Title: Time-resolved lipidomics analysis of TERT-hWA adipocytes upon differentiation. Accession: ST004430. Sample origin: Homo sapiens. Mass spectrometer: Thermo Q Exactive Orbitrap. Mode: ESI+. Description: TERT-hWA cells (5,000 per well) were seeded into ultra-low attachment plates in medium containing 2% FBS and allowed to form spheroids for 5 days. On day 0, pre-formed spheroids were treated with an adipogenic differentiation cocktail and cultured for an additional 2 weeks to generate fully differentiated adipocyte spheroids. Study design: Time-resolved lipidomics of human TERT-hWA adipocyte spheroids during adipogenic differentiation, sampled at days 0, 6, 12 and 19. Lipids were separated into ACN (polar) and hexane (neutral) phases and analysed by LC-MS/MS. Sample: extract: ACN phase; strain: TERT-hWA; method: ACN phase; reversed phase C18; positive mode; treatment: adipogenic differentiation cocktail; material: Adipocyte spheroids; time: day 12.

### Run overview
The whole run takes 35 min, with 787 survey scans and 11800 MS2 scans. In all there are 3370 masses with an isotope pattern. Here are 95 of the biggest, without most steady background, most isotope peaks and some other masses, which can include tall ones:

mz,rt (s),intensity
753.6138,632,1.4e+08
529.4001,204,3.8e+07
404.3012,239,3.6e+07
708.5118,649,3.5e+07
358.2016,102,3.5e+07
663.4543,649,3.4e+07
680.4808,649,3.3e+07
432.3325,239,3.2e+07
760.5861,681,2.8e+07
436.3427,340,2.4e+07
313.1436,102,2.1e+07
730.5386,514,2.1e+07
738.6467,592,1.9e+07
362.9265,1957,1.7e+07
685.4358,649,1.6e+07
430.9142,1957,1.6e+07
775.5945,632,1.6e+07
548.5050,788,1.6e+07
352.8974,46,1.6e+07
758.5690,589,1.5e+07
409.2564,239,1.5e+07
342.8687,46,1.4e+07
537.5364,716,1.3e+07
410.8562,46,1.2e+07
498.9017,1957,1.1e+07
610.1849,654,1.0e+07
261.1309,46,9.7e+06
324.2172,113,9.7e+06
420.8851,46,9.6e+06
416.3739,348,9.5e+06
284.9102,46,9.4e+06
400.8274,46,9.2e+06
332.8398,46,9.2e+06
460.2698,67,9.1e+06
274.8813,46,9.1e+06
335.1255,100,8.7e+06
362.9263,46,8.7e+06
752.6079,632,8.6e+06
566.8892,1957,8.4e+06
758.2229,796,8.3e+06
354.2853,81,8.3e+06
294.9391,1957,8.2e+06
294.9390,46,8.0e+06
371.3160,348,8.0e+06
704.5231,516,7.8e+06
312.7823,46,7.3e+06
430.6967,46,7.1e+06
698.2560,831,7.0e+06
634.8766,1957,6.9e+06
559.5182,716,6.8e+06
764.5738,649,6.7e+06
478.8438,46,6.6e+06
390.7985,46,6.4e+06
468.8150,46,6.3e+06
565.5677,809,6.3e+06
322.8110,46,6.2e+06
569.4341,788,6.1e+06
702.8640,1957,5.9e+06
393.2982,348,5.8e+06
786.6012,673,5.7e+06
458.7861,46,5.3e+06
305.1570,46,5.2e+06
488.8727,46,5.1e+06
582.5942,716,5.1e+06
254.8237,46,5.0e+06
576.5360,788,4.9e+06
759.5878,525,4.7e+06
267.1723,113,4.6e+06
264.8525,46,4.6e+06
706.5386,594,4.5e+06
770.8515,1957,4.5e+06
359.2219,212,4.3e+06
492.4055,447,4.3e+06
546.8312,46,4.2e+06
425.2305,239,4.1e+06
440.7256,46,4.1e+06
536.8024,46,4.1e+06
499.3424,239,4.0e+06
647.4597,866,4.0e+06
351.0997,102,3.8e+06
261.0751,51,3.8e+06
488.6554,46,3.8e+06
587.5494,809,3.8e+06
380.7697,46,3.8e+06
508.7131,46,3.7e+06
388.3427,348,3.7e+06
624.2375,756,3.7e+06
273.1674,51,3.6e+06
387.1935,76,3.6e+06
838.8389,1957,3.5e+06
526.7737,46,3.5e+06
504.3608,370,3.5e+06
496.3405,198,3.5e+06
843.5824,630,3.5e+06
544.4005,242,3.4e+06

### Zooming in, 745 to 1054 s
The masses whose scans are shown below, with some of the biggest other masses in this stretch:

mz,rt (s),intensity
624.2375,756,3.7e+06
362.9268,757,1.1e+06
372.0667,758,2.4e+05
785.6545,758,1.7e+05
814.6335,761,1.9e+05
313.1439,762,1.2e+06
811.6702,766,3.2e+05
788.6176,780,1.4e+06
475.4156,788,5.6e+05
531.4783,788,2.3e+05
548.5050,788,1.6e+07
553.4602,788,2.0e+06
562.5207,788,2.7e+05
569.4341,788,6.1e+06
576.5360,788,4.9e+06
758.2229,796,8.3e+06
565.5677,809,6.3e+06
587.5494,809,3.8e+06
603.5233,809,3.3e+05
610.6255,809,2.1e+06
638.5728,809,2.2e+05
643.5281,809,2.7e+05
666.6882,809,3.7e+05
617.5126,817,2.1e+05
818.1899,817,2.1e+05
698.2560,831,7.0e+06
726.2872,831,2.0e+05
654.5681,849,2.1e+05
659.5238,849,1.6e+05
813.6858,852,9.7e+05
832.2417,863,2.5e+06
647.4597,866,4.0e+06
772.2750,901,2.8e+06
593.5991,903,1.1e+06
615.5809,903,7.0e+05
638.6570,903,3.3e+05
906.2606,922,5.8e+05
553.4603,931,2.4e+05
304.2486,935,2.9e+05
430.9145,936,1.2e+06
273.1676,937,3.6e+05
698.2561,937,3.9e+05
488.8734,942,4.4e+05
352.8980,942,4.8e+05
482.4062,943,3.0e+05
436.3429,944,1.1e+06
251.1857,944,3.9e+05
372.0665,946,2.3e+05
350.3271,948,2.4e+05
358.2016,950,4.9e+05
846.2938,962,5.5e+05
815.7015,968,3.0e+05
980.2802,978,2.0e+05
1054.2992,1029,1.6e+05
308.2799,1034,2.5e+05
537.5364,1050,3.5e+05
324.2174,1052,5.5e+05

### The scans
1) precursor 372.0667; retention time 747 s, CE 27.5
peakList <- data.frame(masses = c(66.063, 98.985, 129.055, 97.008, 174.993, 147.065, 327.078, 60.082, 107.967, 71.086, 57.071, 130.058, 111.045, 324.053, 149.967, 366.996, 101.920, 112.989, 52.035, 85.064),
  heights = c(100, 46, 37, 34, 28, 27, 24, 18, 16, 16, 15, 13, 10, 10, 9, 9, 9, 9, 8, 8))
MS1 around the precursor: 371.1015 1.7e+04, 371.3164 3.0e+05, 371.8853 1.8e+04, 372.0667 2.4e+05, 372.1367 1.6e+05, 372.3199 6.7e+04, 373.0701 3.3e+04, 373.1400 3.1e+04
By mass alone: 147.065 C6H11O4+, 129.055 C6H9O3+, 111.045 C6H7O2+. No confident formula. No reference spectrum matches. The spectrum may be mixed.

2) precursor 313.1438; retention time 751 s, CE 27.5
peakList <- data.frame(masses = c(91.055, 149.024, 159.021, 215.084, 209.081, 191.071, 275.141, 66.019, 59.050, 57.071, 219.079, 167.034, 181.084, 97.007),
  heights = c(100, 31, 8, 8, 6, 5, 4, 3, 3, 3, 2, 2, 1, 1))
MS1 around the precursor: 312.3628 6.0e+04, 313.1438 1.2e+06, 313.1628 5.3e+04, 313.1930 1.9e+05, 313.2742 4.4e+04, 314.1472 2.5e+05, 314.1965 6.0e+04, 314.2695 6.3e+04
[M+H]+ of C19H20O4; probably Benzyl butyl phthalate, CCCCOC(=O)c1ccccc1C(=O)OCc1ccccc1 or a near isomer. Likely class: Benzene and substituted derivatives.
Fragment ions:
- 91.055 C7H7+
- 149.024 C8H5O3+
- 191.071 C11H11O3+
- 209.081 C11H13O4+

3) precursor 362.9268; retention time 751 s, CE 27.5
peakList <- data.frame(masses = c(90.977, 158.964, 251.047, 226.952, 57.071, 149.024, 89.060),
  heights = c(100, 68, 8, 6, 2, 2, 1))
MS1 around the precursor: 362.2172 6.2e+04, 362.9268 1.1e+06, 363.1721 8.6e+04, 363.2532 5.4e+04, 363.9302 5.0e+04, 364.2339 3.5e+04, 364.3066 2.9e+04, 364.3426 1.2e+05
Reads as salt cluster ion.

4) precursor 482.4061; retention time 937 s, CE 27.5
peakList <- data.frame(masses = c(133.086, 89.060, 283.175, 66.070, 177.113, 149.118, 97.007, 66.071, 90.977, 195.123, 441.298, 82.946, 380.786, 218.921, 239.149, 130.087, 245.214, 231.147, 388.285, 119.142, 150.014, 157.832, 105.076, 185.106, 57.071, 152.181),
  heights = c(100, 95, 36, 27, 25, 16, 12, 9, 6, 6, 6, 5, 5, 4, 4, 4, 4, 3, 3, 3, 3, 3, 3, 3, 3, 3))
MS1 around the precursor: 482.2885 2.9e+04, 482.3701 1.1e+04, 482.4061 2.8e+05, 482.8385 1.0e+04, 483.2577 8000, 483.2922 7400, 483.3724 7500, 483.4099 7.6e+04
C25H56NO7+; most likely C25H52O7 as [M+NH4]+. No structure assigned. Likely class: Organooxygen compounds.
Possible structures for C25H52O7 [M+NH4]+ (probability):
- CCCCCCCCCCCCCOCCOCCOCCOCCOCCOCCO, p=0.27
- CCCCCCCCCCCC(C)OCCOCCOCCOCCOCCOCCO (in silico), p=0.08
- not listed, p=0.65
Fragment ions:
- 149.118 C7H17O3+
- 195.123 C8H19O5+
- 283.175 C12H27O7+

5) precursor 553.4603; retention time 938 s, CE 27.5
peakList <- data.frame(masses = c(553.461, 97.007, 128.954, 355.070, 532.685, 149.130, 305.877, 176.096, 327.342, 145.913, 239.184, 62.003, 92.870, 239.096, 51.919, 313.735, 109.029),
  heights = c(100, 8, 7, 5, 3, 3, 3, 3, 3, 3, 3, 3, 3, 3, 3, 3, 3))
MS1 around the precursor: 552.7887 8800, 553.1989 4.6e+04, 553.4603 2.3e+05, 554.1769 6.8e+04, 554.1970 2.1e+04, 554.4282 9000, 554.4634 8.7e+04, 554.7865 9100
Composition C35H62NaO3+; not identified further. This ion alone may not settle the call.

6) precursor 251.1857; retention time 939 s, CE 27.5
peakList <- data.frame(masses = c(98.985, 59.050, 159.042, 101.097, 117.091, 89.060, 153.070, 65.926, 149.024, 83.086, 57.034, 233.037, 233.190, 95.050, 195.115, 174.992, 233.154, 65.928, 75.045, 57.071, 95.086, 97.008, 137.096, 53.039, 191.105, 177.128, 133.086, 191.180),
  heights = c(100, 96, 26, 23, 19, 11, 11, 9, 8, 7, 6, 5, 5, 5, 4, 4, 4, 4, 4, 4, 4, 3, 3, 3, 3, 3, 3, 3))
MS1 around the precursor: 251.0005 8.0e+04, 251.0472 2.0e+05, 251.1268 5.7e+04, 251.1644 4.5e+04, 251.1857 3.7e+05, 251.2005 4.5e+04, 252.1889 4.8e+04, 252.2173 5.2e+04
C12H27O5+; most likely C12H26O5 as [M+H]+. No structure assigned. Likely class: Organooxygen compounds. The spectrum may be mixed.
Possible structures for C12H26O5 [M+H]+ (probability):
- Tetrapropylene glycol, CC(O)COC(C)COC(C)COC(C)CO, p=0.31
- 1-[2-[2-(2-hydroxypropoxy)propoxy]propoxy]propan-2-ol, CC(O)COCC(C)OCC(C)OCC(C)O, p=0.06
- 3-[3-[3-(3-hydroxypropoxy)propoxy]propoxy]propan-1-ol, OCCCOCCCOCCCOCCCO, p=0.05
- CC(O)COC(C)COCC(C)OCC(C)O, p=0.03
- not listed, p=0.55
Fragment ions:
- 57.034 C3H5O+
- 59.050 C3H7O+
- 83.086 C6H11+
- 89.060 C4H9O2+
- 95.050 C6H7O+
- 101.097 C6H13O+
- 117.091 C6H13O2+

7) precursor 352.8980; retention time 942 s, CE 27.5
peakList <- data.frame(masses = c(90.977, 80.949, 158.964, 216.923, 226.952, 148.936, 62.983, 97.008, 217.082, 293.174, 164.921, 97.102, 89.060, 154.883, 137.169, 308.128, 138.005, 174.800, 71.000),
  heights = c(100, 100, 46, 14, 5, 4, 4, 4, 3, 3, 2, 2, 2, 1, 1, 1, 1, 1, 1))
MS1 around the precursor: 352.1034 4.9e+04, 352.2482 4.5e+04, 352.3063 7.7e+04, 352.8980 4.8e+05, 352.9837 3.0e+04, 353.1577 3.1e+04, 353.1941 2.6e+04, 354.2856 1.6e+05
Reads as inorganic or metal-containing ion.

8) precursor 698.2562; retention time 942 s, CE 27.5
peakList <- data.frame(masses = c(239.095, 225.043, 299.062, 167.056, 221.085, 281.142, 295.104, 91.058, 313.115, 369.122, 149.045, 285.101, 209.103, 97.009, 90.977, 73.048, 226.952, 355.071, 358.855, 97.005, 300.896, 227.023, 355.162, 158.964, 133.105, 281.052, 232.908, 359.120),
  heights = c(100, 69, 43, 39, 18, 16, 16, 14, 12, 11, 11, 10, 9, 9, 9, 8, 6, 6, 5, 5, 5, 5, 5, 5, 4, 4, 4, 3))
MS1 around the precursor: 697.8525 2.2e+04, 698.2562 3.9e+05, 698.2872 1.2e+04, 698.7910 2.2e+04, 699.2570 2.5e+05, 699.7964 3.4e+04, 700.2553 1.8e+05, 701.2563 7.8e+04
Reads as siloxane background ion.

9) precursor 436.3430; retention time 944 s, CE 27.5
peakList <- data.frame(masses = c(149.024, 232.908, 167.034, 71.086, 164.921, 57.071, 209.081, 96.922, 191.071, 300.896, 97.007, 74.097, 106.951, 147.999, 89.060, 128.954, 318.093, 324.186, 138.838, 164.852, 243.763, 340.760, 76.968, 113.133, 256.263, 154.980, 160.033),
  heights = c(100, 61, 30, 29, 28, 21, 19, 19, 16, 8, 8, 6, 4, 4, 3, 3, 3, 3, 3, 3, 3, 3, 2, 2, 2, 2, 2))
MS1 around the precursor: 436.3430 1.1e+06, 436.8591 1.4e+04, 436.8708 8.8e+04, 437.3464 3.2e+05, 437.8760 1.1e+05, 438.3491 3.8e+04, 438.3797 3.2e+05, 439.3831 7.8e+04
[M+NH4]+ of C26H42O4; a weak lead is Diisononyl phthalate, CC(C)CCCCCCOC(=O)c1ccccc1C(=O)OCCCCCCC(C)C or something close to it. Likely class: Benzene and substituted derivatives.
Possible structures for C26H42O4 [M+NH4]+ (probability):
- Diisononyl phthalate, CC(C)CCCCCCOC(=O)c1ccccc1C(=O)OCCCCCCC(C)C, p=0.27
- 3-O-pentadecyl 1-O-propyl benzene-1,3-dicarboxylate, CCCCCCCCCCCCCCCOC(=O)c1cccc(C(=O)OCCC)c1, p=0.03
- Dinonyl phthalate, CCCCCCCCCOC(=O)c1ccccc1C(=O)OCCCCCCCCC, p=0.03
- Octyl decyl phthalate, CCCCCCCCCCOC(=O)c1ccccc1C(=O)OCCCCCCCC, p=0.03
- not listed, p=0.64
Fragment ions:
- 57.071 C4H9+
- 71.086 C5H11+
- 149.024 C8H5O3+
- 167.034 C8H7O4+
- 191.071 C11H11O3+
- 209.081 C11H13O4+

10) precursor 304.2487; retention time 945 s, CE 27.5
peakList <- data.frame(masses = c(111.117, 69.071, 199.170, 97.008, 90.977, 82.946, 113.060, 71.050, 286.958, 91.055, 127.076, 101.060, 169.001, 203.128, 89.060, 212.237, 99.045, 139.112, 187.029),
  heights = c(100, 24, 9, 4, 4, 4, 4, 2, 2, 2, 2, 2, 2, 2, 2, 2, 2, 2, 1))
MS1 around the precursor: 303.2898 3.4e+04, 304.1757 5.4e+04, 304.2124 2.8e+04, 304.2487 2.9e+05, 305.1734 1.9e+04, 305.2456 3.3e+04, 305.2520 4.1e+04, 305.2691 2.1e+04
[M+NH4]+ of C16H30O4, probably 2,2,4-Trimethyl-1,3-pentadienol diisobutyrate, CC(C)C(=O)OCC(C)(C)C(OC(=O)C(C)C)C(C)C. Likely class: Carboxylic acids and derivatives.
Possible structures for C16H30O4 [M+NH4]+ (probability):
- 2,2,4-Trimethyl-1,3-pentadienol diisobutyrate, CC(C)C(=O)OCC(C)(C)C(OC(=O)C(C)C)C(C)C, p=0.88
- (3-butanoyloxy-2,2,4-trimethylpentyl) butanoate, CCCC(=O)OCC(C)(C)C(OC(=O)CCC)C(C)C, p=0.04
- not listed, p=0.08
Fragment ions:
- 69.071 C5H9+
- 111.117 C8H15+
- 199.170 C12H23O2+

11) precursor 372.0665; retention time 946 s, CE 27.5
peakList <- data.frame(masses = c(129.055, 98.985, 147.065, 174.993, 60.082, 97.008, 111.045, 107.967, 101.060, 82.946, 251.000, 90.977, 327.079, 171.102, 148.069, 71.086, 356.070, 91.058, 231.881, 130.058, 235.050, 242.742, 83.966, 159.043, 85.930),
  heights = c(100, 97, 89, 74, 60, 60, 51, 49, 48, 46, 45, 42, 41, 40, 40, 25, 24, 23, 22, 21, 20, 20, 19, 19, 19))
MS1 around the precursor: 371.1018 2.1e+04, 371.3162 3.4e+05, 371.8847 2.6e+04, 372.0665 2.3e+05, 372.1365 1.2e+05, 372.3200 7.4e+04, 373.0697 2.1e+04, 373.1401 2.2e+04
By mass alone: 171.102 C9H15O3+, 147.065 C6H11O4+, 129.055 C6H9O3+, 111.045 C6H7O2+, 101.060 C5H9O2+. No confident formula. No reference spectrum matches. The spectrum may be mixed.

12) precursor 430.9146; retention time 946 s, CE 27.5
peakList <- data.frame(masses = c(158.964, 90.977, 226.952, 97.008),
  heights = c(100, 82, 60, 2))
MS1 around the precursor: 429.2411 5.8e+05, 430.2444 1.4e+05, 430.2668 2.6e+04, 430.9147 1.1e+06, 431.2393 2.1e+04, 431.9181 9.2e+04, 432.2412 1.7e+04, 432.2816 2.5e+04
Reads as salt cluster ion.

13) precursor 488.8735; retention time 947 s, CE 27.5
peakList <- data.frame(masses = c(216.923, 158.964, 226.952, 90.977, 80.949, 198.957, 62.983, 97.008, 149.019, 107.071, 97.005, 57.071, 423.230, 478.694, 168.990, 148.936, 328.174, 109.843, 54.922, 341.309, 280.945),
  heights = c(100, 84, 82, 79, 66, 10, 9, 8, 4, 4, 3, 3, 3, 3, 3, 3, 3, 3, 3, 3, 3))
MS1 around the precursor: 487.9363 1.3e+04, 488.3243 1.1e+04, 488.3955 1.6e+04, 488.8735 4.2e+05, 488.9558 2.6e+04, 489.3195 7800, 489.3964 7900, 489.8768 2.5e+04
Reads as inorganic or metal-containing ion.

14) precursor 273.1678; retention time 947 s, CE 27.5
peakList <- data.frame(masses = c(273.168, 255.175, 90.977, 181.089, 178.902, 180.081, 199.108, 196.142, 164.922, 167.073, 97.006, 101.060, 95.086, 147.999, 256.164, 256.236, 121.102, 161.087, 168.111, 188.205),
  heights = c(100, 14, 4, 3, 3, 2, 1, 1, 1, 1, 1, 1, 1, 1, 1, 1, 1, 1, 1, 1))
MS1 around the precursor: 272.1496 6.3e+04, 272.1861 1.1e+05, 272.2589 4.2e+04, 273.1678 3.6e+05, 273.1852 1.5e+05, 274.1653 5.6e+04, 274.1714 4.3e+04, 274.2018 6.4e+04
Composition C12H26NaO5+; not identified further. This ion alone may not settle the call.

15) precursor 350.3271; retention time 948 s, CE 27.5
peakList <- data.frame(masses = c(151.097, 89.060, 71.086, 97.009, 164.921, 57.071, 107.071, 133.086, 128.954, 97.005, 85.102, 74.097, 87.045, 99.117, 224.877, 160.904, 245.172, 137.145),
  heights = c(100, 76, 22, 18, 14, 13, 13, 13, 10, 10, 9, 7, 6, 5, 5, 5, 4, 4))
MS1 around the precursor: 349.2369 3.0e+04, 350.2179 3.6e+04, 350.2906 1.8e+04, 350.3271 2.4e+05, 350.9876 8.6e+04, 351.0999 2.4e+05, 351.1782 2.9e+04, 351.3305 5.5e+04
C19H44NO4+; most likely C19H40O4 as [M+NH4]+. No structure assigned. Likely class: Organooxygen compounds.
Possible structures for C19H40O4 [M+NH4]+ (probability):
- 2-[2-(2-tridecoxyethoxy)ethoxy]ethanol, CCCCCCCCCCCCCOCCOCCOCCO, p=0.50
- 2-[2-(2-tridecan-2-yloxyethoxy)ethoxy]ethanol, CCCCCCCCCCCC(C)OCCOCCOCCO, p=0.07
- 2-[2-[2-(11-methyldodecoxy)ethoxy]ethoxy]ethanol, CC(C)CCCCCCCCCCOCCOCCOCCO, p=0.03
- not listed, p=0.40
Fragment ions:
- 57.071 C4H9+
- 71.086 C5H11+
- 85.102 C6H13+
- 87.045 C4H7O2+
- 99.117 C7H15+
- 107.071 C4H11O3+
- 151.097 C6H15O4+

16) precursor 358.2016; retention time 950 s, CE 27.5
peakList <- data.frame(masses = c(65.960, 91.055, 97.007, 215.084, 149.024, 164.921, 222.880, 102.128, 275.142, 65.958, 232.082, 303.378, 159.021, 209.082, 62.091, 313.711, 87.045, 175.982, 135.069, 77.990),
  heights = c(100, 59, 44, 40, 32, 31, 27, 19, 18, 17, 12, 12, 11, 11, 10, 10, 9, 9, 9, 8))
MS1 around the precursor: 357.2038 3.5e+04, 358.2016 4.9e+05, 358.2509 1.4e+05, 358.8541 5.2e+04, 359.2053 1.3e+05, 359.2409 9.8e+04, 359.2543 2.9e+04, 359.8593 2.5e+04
Ion formula probably C21H28NO4+. Some main peaks are unassigned, so the spectrum may be mixed.

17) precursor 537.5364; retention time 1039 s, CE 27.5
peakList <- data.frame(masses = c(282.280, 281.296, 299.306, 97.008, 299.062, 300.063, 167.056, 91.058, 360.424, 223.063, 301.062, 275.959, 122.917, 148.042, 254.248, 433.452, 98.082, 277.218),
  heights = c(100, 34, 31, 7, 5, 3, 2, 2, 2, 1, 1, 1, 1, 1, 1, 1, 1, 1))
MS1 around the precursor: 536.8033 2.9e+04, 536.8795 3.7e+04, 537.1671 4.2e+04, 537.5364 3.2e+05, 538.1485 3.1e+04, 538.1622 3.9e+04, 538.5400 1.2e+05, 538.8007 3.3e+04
[M+H]+ of C34H68N2O2; probably N-[2-(hexadecanoylamino)ethyl]hexadecanamide, CCCCCCCCCCCCCCCC(=O)NCCNC(=O)CCCCCCCCCCCCCCC or a near isomer. Likely class: Fatty Acyls.
Fragment ions:
- 281.296 C18H37N2+
- 282.280 C18H36NO+
- 299.306 C18H39N2O+

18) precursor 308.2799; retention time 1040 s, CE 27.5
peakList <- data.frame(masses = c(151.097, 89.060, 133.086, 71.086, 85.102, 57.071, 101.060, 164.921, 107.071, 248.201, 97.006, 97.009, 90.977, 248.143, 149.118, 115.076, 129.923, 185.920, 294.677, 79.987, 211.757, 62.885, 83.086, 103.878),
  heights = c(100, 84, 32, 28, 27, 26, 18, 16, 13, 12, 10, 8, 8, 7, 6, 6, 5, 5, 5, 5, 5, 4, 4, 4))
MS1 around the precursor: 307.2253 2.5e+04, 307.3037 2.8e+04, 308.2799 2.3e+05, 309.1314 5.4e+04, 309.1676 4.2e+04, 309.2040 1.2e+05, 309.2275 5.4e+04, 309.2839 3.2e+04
[M+NH4]+ of C16H34O4; a weak lead is 2-[2-(2-decoxyethoxy)ethoxy]ethanol, CCCCCCCCCCOCCOCCOCCO or something close to it. Likely class: Organooxygen compounds.
Possible structures for C16H34O4 [M+NH4]+ (probability):
- 2-[2-(2-decoxyethoxy)ethoxy]ethanol, CCCCCCCCCCOCCOCCOCCO, p=0.39
- 2-[2-(2-decan-2-yloxyethoxy)ethoxy]ethanol, CCCCCCCCC(C)OCCOCCOCCO, p=0.18
- not listed, p=0.43
Fragment ions:
- 57.071 C4H9+
- 71.086 C5H11+
- 83.086 C6H11+
- 85.102 C6H13+
- 101.060 C5H9O2+
- 107.071 C4H11O3+
- 115.076 C6H11O2+
- 149.118 C7H17O3+
- 151.097 C6H15O4+

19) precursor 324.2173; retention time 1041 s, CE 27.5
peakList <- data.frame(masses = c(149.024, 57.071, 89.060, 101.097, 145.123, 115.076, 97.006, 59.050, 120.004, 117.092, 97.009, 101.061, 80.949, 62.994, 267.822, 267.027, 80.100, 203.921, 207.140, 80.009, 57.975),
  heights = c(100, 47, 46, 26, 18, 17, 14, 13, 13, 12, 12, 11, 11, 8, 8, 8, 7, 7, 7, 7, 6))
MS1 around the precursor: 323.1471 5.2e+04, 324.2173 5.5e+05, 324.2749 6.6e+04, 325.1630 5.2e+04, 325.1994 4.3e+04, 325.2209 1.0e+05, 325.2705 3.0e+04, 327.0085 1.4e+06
Ion formula probably C18H30NO4+.
Fragment ions:
- 57.071 C4H9+
- 59.050 C3H7O+
- 101.061 C5H9O2+
- 101.097 C6H13O+
- 115.076 C6H11O2+
- 117.092 C6H13O2+
- 145.123 C8H17O2+
- 149.024 C8H5O3+

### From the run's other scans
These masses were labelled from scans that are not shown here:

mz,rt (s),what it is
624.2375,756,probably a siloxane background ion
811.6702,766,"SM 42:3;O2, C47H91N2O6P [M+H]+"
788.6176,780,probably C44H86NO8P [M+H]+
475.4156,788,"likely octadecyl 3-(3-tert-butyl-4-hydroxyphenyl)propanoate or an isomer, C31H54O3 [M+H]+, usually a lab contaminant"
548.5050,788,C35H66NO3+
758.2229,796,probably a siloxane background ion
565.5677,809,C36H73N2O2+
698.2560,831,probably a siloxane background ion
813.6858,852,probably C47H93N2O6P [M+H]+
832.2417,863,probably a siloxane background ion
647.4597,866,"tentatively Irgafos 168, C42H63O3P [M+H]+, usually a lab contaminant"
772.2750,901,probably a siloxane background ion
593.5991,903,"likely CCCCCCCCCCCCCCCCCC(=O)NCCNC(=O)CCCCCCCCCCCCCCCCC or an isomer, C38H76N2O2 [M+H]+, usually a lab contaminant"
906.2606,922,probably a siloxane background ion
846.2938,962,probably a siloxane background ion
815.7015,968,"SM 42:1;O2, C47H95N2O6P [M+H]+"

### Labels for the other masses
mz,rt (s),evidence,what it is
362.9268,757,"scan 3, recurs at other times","probably a salt cluster ion (perhaps background, or a peak's tail)"
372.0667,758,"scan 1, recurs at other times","not assigned (perhaps background, or a peak's tail)"
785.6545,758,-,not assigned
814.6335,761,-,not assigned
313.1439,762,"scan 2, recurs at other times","likely Benzyl butyl phthalate or an isomer, C19H20O4 [M+H]+, usually a lab contaminant (perhaps background, or a peak's tail)"
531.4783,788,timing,probably [M+H]+ of the molecule that gives 548.5050 (C35H62O3)
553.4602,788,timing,probably [M+Na]+ of the molecule that gives 548.5050 (C35H62O3)
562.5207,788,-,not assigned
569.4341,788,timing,probably [M+K]+ of the molecule that gives 548.5050 (C35H62O3)
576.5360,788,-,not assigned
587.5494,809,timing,probably [M+Na]+ of the molecule that gives 565.5677 (C36H72N2O2)
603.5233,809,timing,probably [M+K]+ of the molecule that gives 565.5677 (C36H72N2O2)
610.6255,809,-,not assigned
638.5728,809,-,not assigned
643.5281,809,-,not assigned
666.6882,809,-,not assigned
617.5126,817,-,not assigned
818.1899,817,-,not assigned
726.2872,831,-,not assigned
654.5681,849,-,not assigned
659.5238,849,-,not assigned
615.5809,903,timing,"probably [M+Na]+ of the molecule that gives 593.5991 (C38H76N2O2), usually a lab contaminant"
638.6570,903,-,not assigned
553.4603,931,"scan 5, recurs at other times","probably C35H62NaO3+ (perhaps background, or a peak's tail)"
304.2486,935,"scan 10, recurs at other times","likely 2,2,4-Trimethyl-1,3-pentadienol diisobutyrate, C16H30O4 [M+NH4]+, usually a lab contaminant (perhaps background, or a peak's tail)"
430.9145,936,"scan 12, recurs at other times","probably a salt cluster ion (perhaps background, or a peak's tail)"
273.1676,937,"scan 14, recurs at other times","probably C12H26NaO5+ (perhaps background, or a peak's tail)"
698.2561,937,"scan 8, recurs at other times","probably a siloxane background ion (perhaps background, or a peak's tail)"
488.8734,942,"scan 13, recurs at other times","probably an inorganic or metal-containing ion (perhaps background, or a peak's tail)"
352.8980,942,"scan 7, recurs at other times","probably an inorganic or metal-containing ion (perhaps background, or a peak's tail)"
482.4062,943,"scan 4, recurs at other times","probably C25H52O7 [M+NH4]+ (perhaps background, or a peak's tail)"
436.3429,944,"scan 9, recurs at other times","tentatively Diisononyl phthalate or an isomer, C26H42O4 [M+NH4]+, usually a lab contaminant (perhaps background, or a peak's tail)"
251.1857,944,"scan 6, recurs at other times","probably C12H26O5 [M+H]+ (the spectrum may be mixed) (perhaps background, or a peak's tail)"
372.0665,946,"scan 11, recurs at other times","not assigned (perhaps background, or a peak's tail)"
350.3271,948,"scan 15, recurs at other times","probably C19H40O4 [M+NH4]+ (perhaps background, or a peak's tail)"
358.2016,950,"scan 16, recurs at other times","tentatively C21H28NO4+ (the spectrum may be mixed) (perhaps background, or a peak's tail)"
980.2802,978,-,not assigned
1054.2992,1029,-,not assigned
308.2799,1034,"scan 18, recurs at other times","tentatively 2-[2-(2-decoxyethoxy)ethoxy]ethanol or an isomer, C16H34O4 [M+NH4]+, usually a lab contaminant (perhaps background, or a peak's tail)"
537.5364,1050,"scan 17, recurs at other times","likely N-[2-(hexadecanoylamino)ethyl]hexadecanamide or an isomer, C34H68N2O2 [M+H]+, usually a lab contaminant (perhaps background, or a peak's tail)"
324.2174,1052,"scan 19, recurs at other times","tentatively C18H30NO4+ (perhaps background, or a peak's tail)"

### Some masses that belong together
- At 788 s, 4 masses probably come from one molecule, C35H62O3: 548.5050 [M+NH4]+, 531.4783 [M+H]+, 553.4602 [M+Na]+ and 569.4341 [M+K]+.
- At 809 s, 3 masses probably come from one molecule, C36H72N2O2: 565.5677 [M+H]+, 587.5494 [M+Na]+ and 603.5233 [M+K]+.
- At 903 s, 2 masses probably come from one molecule, likely CCCCCCCCCCCCCCCCCC(=O)NCCNC(=O)CCCCCCCCCCCCCCCCC or an isomer (C38H76N2O2), usually a lab contaminant: 593.5991 [M+H]+ and 615.5809 [M+Na]+.